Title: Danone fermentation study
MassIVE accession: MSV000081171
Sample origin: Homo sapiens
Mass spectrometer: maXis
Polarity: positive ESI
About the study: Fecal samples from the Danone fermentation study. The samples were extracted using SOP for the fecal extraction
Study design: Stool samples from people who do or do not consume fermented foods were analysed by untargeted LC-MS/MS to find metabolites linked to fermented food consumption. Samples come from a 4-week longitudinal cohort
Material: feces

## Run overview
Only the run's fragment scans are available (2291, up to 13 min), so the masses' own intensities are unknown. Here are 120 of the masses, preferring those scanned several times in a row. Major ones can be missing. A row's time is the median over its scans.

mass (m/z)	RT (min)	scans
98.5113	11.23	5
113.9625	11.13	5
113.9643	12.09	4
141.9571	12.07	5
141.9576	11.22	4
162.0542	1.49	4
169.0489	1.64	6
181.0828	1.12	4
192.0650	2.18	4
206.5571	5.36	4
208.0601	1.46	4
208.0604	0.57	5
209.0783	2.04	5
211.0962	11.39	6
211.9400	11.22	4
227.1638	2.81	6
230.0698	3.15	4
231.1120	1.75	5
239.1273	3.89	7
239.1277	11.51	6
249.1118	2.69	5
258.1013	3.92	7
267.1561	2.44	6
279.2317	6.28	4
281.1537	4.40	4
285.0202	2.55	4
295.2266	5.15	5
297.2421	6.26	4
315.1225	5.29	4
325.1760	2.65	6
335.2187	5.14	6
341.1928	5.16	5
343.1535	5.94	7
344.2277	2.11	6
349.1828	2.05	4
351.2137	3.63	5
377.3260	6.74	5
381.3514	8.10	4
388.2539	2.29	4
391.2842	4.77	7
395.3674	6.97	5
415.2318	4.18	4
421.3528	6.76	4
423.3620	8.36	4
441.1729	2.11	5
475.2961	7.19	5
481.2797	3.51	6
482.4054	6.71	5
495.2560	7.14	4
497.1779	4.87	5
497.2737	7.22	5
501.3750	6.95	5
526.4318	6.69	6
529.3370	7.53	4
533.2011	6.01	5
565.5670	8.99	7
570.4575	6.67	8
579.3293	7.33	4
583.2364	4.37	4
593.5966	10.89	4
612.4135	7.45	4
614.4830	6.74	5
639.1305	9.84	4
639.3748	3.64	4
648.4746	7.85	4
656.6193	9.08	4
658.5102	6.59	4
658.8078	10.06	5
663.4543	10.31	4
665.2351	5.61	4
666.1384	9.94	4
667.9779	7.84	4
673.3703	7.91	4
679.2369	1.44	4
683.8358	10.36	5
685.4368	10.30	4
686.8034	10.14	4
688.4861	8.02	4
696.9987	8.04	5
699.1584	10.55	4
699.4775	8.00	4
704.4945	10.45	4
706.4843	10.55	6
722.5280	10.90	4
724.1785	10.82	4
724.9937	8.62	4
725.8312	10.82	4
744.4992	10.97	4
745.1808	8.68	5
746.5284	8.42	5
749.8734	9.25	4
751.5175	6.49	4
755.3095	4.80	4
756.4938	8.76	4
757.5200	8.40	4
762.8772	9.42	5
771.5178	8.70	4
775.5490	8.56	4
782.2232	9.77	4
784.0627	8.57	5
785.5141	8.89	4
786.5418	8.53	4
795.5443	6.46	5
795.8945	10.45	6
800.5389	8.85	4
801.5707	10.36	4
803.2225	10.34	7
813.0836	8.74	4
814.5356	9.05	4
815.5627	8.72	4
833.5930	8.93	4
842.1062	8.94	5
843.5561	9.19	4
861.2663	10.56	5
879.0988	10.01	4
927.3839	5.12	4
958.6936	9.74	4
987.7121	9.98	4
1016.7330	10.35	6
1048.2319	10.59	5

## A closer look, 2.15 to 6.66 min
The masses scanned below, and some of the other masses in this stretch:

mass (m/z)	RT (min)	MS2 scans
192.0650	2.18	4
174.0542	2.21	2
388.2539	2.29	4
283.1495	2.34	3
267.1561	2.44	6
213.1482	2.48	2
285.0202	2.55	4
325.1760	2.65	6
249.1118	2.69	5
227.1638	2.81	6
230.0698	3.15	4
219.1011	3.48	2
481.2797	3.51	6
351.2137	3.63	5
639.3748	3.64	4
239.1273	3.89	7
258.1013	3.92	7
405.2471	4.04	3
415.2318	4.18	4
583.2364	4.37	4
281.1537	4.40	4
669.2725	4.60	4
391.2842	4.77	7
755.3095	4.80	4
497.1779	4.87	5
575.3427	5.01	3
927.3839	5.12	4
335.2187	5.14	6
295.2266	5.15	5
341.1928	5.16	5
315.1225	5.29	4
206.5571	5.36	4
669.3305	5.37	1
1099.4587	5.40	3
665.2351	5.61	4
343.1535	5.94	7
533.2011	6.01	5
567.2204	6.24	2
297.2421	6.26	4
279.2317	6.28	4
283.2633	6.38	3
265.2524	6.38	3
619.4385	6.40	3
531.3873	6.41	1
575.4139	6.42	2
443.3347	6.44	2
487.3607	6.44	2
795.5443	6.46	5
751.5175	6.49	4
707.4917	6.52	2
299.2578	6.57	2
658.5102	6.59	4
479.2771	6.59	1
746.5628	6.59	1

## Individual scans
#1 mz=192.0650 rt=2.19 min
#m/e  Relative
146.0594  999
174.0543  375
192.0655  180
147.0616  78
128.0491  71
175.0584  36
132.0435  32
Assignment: Likely (2-oxo-2,3-dihydro-1H-indol-3-yl)acetic acid, O=C(O)CC1C(O)=Nc2ccccc21 (C10H9NO3, [M+H]+). Estimated probability 0.78. Class: Indoles and derivatives.
Structure candidates for C10H9NO3 [M+H]+, most likely first:
(2-oxo-2,3-dihydro-1H-indol-3-yl)acetic acid, O=C(O)CC1C(O)=Nc2ccccc21 (78%)
4-hydroxy-1,2-dihydroquinoline-2-carboxylic acid, O=C(O)C1C=C(O)c2ccccc2N1 (3%)
other (19%)
Peak assignments:
128.0491 C9H6N+
146.0594 C9H8NO+
174.0543 C10H8NO2+
192.0655 C10H10NO3+ (precursor)

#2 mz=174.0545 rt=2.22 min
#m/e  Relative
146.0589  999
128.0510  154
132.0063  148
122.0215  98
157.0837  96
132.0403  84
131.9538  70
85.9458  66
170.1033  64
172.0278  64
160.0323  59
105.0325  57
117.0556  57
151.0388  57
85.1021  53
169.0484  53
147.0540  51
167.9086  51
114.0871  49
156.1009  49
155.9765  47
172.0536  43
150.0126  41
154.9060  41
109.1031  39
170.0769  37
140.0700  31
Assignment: Appears at about the same time as scan 1, and together they fit one molecule, C10H9NO3, as [M+H]+ there and [M+H-H2O]+ here. That would make the ion C10H8NO2+.
Peak assignments:
105.0325 C7H5O+
146.0589 C9H8NO+

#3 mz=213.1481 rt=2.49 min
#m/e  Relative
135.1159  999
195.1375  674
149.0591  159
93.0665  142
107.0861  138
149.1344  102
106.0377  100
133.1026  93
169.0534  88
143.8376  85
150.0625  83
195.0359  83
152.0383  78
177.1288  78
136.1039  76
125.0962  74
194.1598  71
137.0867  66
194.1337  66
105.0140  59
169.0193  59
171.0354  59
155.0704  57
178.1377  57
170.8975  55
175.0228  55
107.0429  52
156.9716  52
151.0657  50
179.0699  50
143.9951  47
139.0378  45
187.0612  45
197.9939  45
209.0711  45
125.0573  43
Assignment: C12H21O3+; most likely C12H20O3 as [M+H]+. No structure assigned. Estimated probability 0.90.
Structure candidates for C12H20O3 [M+H]+, most likely first:
Dihydrojasmonic Acid, CCCCCC1C(=O)CCC1CC(=O)O (10%)
cucurbic acid, CCC=CCC1C(O)CCC1CC(=O)O (4%)
other (86%)
Peak assignments:
107.0861 C8H11+
125.0962 C8H13O+
135.1159 C10H15+
155.0704 C8H11O3+
195.1375 C12H19O2+

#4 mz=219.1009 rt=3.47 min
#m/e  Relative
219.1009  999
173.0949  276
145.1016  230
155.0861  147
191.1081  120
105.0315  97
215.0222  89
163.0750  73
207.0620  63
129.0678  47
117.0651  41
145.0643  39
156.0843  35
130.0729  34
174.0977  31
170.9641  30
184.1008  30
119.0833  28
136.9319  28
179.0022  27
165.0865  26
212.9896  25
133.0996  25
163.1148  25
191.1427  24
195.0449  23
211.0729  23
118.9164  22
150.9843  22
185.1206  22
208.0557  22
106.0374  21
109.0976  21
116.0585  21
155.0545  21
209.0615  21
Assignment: The ion is C13H15O3+. Estimated probability 1.00.
Structure candidates for C13H16O4 [M+H-H2O]+, most likely first:
Ibuprofen carboxy acid, CC(Cc1ccc(C(C)C(=O)O)cc1)C(=O)O (12%)
other (88%)
Peak assignments:
145.0643 C10H9O+
145.1016 C11H13+
155.0861 C12H11+
163.0750 C10H11O2+
173.0949 C12H13O+
219.1009 C13H15O3+ (precursor)

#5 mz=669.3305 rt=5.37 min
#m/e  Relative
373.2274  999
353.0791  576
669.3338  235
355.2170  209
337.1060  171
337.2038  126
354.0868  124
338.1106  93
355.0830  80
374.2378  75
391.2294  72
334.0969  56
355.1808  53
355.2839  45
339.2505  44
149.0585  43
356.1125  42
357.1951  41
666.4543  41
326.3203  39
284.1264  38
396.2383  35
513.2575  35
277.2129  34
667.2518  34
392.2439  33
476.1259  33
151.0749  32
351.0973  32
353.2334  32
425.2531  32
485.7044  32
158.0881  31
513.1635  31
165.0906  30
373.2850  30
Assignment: Formula C36H41FN8O4 ([M+H]+), rings plus double bonds: 20. No structure assigned.

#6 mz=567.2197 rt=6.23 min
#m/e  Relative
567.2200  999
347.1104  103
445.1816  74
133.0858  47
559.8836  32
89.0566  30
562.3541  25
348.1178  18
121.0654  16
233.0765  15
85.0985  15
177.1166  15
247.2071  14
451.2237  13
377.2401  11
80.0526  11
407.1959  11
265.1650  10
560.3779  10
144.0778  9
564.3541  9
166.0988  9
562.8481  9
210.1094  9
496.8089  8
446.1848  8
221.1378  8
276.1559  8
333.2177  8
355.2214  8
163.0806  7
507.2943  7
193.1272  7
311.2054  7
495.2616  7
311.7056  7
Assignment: The ion is C29H36NaO10+. Estimated probability 0.95.
Peak assignments:
121.0654 C8H9O+
133.0858 C6H13O3+
221.1378 C10H21O5+
265.1650 C12H25O6+
333.2177 C22H30NaO+
348.1178 C16H21NaO7+•
445.1816 C22H30NaO8+
567.2200 C29H36NaO10+ (precursor)

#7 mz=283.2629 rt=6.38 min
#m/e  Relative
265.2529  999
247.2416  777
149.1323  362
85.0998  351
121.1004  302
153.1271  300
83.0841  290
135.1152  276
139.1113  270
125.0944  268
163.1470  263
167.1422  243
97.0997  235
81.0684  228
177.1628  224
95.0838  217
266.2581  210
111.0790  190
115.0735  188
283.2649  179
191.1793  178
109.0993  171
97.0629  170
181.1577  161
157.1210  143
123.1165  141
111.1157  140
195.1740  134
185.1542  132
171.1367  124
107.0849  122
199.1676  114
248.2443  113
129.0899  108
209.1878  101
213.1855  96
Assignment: The ion is C18H35O2+. This scan alone may not settle the call. Estimated probability 0.98.
Peak assignments:
107.0849 C8H11+
111.1157 C8H15+
121.1004 C9H13+
123.1165 C9H15+
129.0899 C7H13O2+
139.1113 C9H15O+
149.1323 C11H17+
153.1271 C10H17O+
167.1422 C11H19O+
171.1367 C10H19O2+
181.1577 C12H21O+
185.1542 C11H21O2+
195.1740 C13H23O+
213.1855 C13H25O2+
247.2416 C18H31+
265.2529 C18H33O+
283.2649 C18H35O2+ (precursor)

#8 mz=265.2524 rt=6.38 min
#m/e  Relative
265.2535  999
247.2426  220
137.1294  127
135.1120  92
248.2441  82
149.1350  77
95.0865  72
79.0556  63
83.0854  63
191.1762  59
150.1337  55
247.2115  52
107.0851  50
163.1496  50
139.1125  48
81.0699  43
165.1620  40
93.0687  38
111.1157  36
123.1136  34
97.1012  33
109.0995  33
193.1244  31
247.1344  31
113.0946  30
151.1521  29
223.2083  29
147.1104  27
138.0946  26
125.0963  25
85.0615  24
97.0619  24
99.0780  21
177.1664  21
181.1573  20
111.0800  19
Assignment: The ion is C18H33O+.

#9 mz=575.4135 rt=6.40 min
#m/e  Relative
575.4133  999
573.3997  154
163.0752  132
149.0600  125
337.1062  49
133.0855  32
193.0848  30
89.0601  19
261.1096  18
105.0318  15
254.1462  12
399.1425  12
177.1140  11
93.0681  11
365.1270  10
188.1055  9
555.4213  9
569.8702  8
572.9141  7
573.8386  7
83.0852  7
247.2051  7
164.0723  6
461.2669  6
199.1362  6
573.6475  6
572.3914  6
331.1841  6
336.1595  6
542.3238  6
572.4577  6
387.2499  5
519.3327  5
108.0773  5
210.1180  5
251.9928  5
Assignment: C29H60NaO9+; most likely C29H60O9 as [M+Na]+. No structure assigned. Another ion of the same compound would help confirm this. Estimated probability 0.80.
Peak assignments:
83.0852 C6H11+
89.0601 C4H9O2+
133.0855 C6H13O3+
149.0600 C9H9O2+
163.0752 C10H11O2+
193.0848 C11H13O3+
247.2051 C17H27O+
575.4133 C29H60NaO9+ (precursor)

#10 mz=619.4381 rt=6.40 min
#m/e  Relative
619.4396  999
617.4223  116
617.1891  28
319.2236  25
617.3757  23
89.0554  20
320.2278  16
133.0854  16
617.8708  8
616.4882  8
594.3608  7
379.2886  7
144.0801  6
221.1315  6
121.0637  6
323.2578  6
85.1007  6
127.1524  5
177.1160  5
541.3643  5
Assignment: Ion formula probably C31H64NaO10+. Another ion of the same compound would help confirm this.

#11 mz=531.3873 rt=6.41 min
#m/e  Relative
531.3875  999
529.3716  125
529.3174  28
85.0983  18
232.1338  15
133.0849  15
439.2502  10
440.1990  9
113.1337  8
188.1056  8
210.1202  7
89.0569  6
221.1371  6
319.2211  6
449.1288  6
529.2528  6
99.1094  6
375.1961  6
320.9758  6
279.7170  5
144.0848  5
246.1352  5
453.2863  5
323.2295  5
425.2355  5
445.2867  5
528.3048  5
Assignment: Ion formula probably C27H56NaO8+. Another ion of the same compound would help confirm this.

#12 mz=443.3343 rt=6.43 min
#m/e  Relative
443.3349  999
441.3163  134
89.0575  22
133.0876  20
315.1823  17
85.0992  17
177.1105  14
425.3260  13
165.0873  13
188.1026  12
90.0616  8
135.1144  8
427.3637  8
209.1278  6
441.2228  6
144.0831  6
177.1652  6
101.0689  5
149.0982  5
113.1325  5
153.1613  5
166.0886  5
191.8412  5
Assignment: Ion formula probably C23H48NaO6+. Another ion of the same compound would help confirm this.

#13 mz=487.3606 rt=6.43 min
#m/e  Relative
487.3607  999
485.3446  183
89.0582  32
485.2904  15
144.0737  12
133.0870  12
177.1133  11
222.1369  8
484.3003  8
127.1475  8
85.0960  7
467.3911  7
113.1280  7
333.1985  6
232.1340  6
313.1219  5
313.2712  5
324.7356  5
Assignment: Ion formula probably C25H52NaO7+. Another ion of the same compound would help confirm this.

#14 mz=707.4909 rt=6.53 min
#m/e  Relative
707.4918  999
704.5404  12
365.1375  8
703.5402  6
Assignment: Ion formula probably C35H72NaO12+. Another ion of the same compound would help confirm this.

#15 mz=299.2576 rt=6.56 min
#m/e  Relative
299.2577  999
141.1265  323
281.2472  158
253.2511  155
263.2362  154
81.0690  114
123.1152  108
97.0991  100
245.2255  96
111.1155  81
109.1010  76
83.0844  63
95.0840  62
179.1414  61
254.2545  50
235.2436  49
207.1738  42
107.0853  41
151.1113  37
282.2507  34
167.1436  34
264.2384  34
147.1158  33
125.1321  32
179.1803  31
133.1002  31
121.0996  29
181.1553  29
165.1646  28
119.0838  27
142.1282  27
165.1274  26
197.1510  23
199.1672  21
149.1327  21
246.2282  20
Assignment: C18H35O3+; most likely C18H34O3 as [M+H]+. No structure assigned. Estimated probability 0.88. Class: Fatty Acyls.
Structure candidates for C18H34O3 [M+H]+, most likely first:
10-Oxooctadecanoic acid, CCCCCCCCC(=O)CCCCCCCCC(=O)O (26%)
FA 18:1+1O, CCCCCCCCC1OC1CCCCCCCC(=O)O (5%)
other (69%)
Peak assignments:
81.0690 C6H9+
83.0844 C6H11+
107.0853 C8H11+
109.1010 C8H13+
125.1321 C9H17+
133.1002 C10H13+
141.1265 C9H17O+
147.1158 C11H15+
149.1327 C11H17+
151.1113 C10H15O+
167.1436 C11H19O+
245.2255 C18H29+
253.2511 C17H33O+
263.2362 C18H31O+
281.2472 C18H33O2+
299.2577 C18H35O3+ (precursor)

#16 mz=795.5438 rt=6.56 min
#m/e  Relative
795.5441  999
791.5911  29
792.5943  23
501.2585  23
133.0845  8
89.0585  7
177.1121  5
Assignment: Ion formula probably C39H80NaO14+. Another ion of the same compound would help confirm this.

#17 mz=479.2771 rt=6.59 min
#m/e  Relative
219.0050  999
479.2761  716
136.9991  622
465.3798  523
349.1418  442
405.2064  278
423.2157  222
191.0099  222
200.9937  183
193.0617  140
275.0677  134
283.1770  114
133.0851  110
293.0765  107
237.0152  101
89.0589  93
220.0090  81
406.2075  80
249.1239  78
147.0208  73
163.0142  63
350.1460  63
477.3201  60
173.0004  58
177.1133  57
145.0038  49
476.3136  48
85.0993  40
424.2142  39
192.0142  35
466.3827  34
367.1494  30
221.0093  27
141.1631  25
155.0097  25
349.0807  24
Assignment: Neutral losses: C4H8 to 423.2157. Low-mass fragments fit 89.0589 C4H9O2+.

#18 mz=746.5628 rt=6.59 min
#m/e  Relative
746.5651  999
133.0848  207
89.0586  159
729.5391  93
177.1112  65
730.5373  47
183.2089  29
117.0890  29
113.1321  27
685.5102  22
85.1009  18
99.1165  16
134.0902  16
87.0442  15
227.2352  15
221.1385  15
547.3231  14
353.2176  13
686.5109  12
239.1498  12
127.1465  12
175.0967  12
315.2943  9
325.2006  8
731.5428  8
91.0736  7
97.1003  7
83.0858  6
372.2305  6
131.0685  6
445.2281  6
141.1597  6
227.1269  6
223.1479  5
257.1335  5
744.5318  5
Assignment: [M+NH4]+ of C37H76O13; a weak lead is CCCCCCCCCCCCCOCCOCCOCCOCCOCCOCCOCCOCCOCCOCCOCCOCCO or something close to it. Estimated probability 0.51. Class: Organooxygen compounds. This scan alone may not settle the call.
Structure candidates for C37H76O13 [M+NH4]+, most likely first:
CCCCCCCCCCCCCOCCOCCOCCOCCOCCOCCOCCOCCOCCOCCOCCOCCO (36%)
other (64%)
Peak assignments:
85.1009 C6H13+
87.0442 C4H7O2+
99.1165 C7H15+
113.1321 C8H17+
133.0848 C6H13O3+
175.0967 C8H15O4+
177.1112 C8H17O4+
221.1385 C10H21O5+
239.1498 C10H23O6+
353.2176 C16H33O8+
685.5102 C35H73O12+
729.5391 C37H77O13+
746.5651 C37H80NO13+ (precursor)

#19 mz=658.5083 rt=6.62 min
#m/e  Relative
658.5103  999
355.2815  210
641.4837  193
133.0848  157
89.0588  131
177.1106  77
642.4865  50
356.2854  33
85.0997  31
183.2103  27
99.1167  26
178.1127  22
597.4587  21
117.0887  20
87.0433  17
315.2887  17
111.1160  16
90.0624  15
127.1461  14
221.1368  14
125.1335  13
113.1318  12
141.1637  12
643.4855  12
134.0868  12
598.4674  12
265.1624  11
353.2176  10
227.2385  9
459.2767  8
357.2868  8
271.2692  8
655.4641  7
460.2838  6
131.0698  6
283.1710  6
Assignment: C33H72NO11+; most likely C33H68O11 as [M+NH4]+. No structure assigned. This scan alone may not settle the call. Estimated probability 0.81.
Structure candidates for C33H68O11 [M+NH4]+, most likely first:
C13-Alcohol-10-ethoxylate, CCCCCCCCCCCCCOCCOCCOCCOCCOCCOCCOCCOCCOCCOCCO (31%)
CCCCCCCOCCOCCOCCOCCOCCOCCOCCOCCOCCOCCOCCCCCC (3%)
other (66%)
Peak assignments:
87.0433 C4H7O2+
89.0588 C4H9O2+
99.1167 C7H15+
111.1160 C8H15+
113.1318 C8H17+
133.0848 C6H13O3+
141.1637 C10H21+
183.2103 C13H27+
221.1368 C10H21O5+
315.2887 C19H39O3+
353.2176 C16H33O8+
459.2767 C20H43O11+
597.4587 C31H65O10+
641.4837 C33H69O11+
658.5103 C33H72NO11+ (precursor)

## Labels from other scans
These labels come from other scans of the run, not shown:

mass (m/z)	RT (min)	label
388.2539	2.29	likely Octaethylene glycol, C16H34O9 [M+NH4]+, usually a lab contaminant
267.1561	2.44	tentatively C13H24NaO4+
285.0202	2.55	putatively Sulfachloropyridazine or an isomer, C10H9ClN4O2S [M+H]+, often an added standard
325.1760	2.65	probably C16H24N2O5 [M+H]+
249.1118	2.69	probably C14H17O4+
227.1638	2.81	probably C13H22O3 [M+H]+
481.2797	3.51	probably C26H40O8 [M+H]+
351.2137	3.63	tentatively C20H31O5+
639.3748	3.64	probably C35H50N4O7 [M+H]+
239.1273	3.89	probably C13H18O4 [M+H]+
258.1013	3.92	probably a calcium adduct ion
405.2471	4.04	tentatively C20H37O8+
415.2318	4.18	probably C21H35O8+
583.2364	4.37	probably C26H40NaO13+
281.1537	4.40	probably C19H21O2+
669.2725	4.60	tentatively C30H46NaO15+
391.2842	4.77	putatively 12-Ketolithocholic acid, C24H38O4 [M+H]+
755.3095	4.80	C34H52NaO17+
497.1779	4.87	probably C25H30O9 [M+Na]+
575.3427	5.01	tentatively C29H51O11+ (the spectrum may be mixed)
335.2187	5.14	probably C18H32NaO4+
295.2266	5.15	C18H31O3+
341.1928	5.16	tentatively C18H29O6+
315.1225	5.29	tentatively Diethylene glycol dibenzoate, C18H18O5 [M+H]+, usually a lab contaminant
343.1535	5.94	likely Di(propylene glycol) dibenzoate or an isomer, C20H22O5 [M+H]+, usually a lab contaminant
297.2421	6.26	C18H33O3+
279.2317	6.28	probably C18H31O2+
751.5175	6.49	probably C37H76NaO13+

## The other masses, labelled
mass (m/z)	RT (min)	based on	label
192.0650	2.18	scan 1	likely (2-oxo-2,3-dihydro-1H-indol-3-yl)acetic acid, C10H9NO3 [M+H]+
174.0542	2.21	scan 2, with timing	probably [M+H-H2O]+ of the molecule that gives 192.0650 (likely (2-oxo-2,3-dihydro-1H-indol-3-yl)acetic acid)
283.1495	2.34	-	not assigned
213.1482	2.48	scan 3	probably C12H20O3 [M+H]+
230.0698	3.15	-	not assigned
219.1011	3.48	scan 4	C13H15O3+
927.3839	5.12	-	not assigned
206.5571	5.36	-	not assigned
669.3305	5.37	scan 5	probably C36H41FN8O4 [M+H]+
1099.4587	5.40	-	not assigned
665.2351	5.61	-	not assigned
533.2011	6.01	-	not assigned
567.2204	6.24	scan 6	C29H36NaO10+
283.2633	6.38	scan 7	probably C18H35O2+
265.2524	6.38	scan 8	probably C18H33O+
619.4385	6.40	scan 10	tentatively C31H64NaO10+, in a PEG-type series, so probably a contaminant
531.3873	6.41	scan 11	tentatively C27H56NaO8+, in a PEG-type series, so probably a contaminant
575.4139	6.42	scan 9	probably C29H60O9 [M+Na]+, in a PEG-type series, so probably a contaminant
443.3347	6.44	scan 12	tentatively C23H48NaO6+, in a PEG-type series, so probably a contaminant
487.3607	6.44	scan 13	tentatively C25H52NaO7+, in a PEG-type series, so probably a contaminant
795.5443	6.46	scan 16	tentatively C39H80NaO14+
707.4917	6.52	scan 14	tentatively C35H72NaO12+
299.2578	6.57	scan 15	probably C18H34O3 [M+H]+
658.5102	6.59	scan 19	probably C33H68O11 [M+NH4]+, in a PEG-type series, so probably a contaminant
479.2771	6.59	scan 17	not assigned
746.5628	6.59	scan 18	tentatively CCCCCCCCCCCCCOCCOCCOCCOCCOCCOCCOCCOCCOCCOCCOCCOCCO or an isomer, C37H76O13 [M+NH4]+, usually a lab contaminant

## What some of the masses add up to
- At 2.18 min, 2 masses probably come from one molecule, likely (2-oxo-2,3-dihydro-1H-indol-3-yl)acetic acid (C10H9NO3): 192.0650 [M+H]+ and 174.0542 [M+H-H2O]+.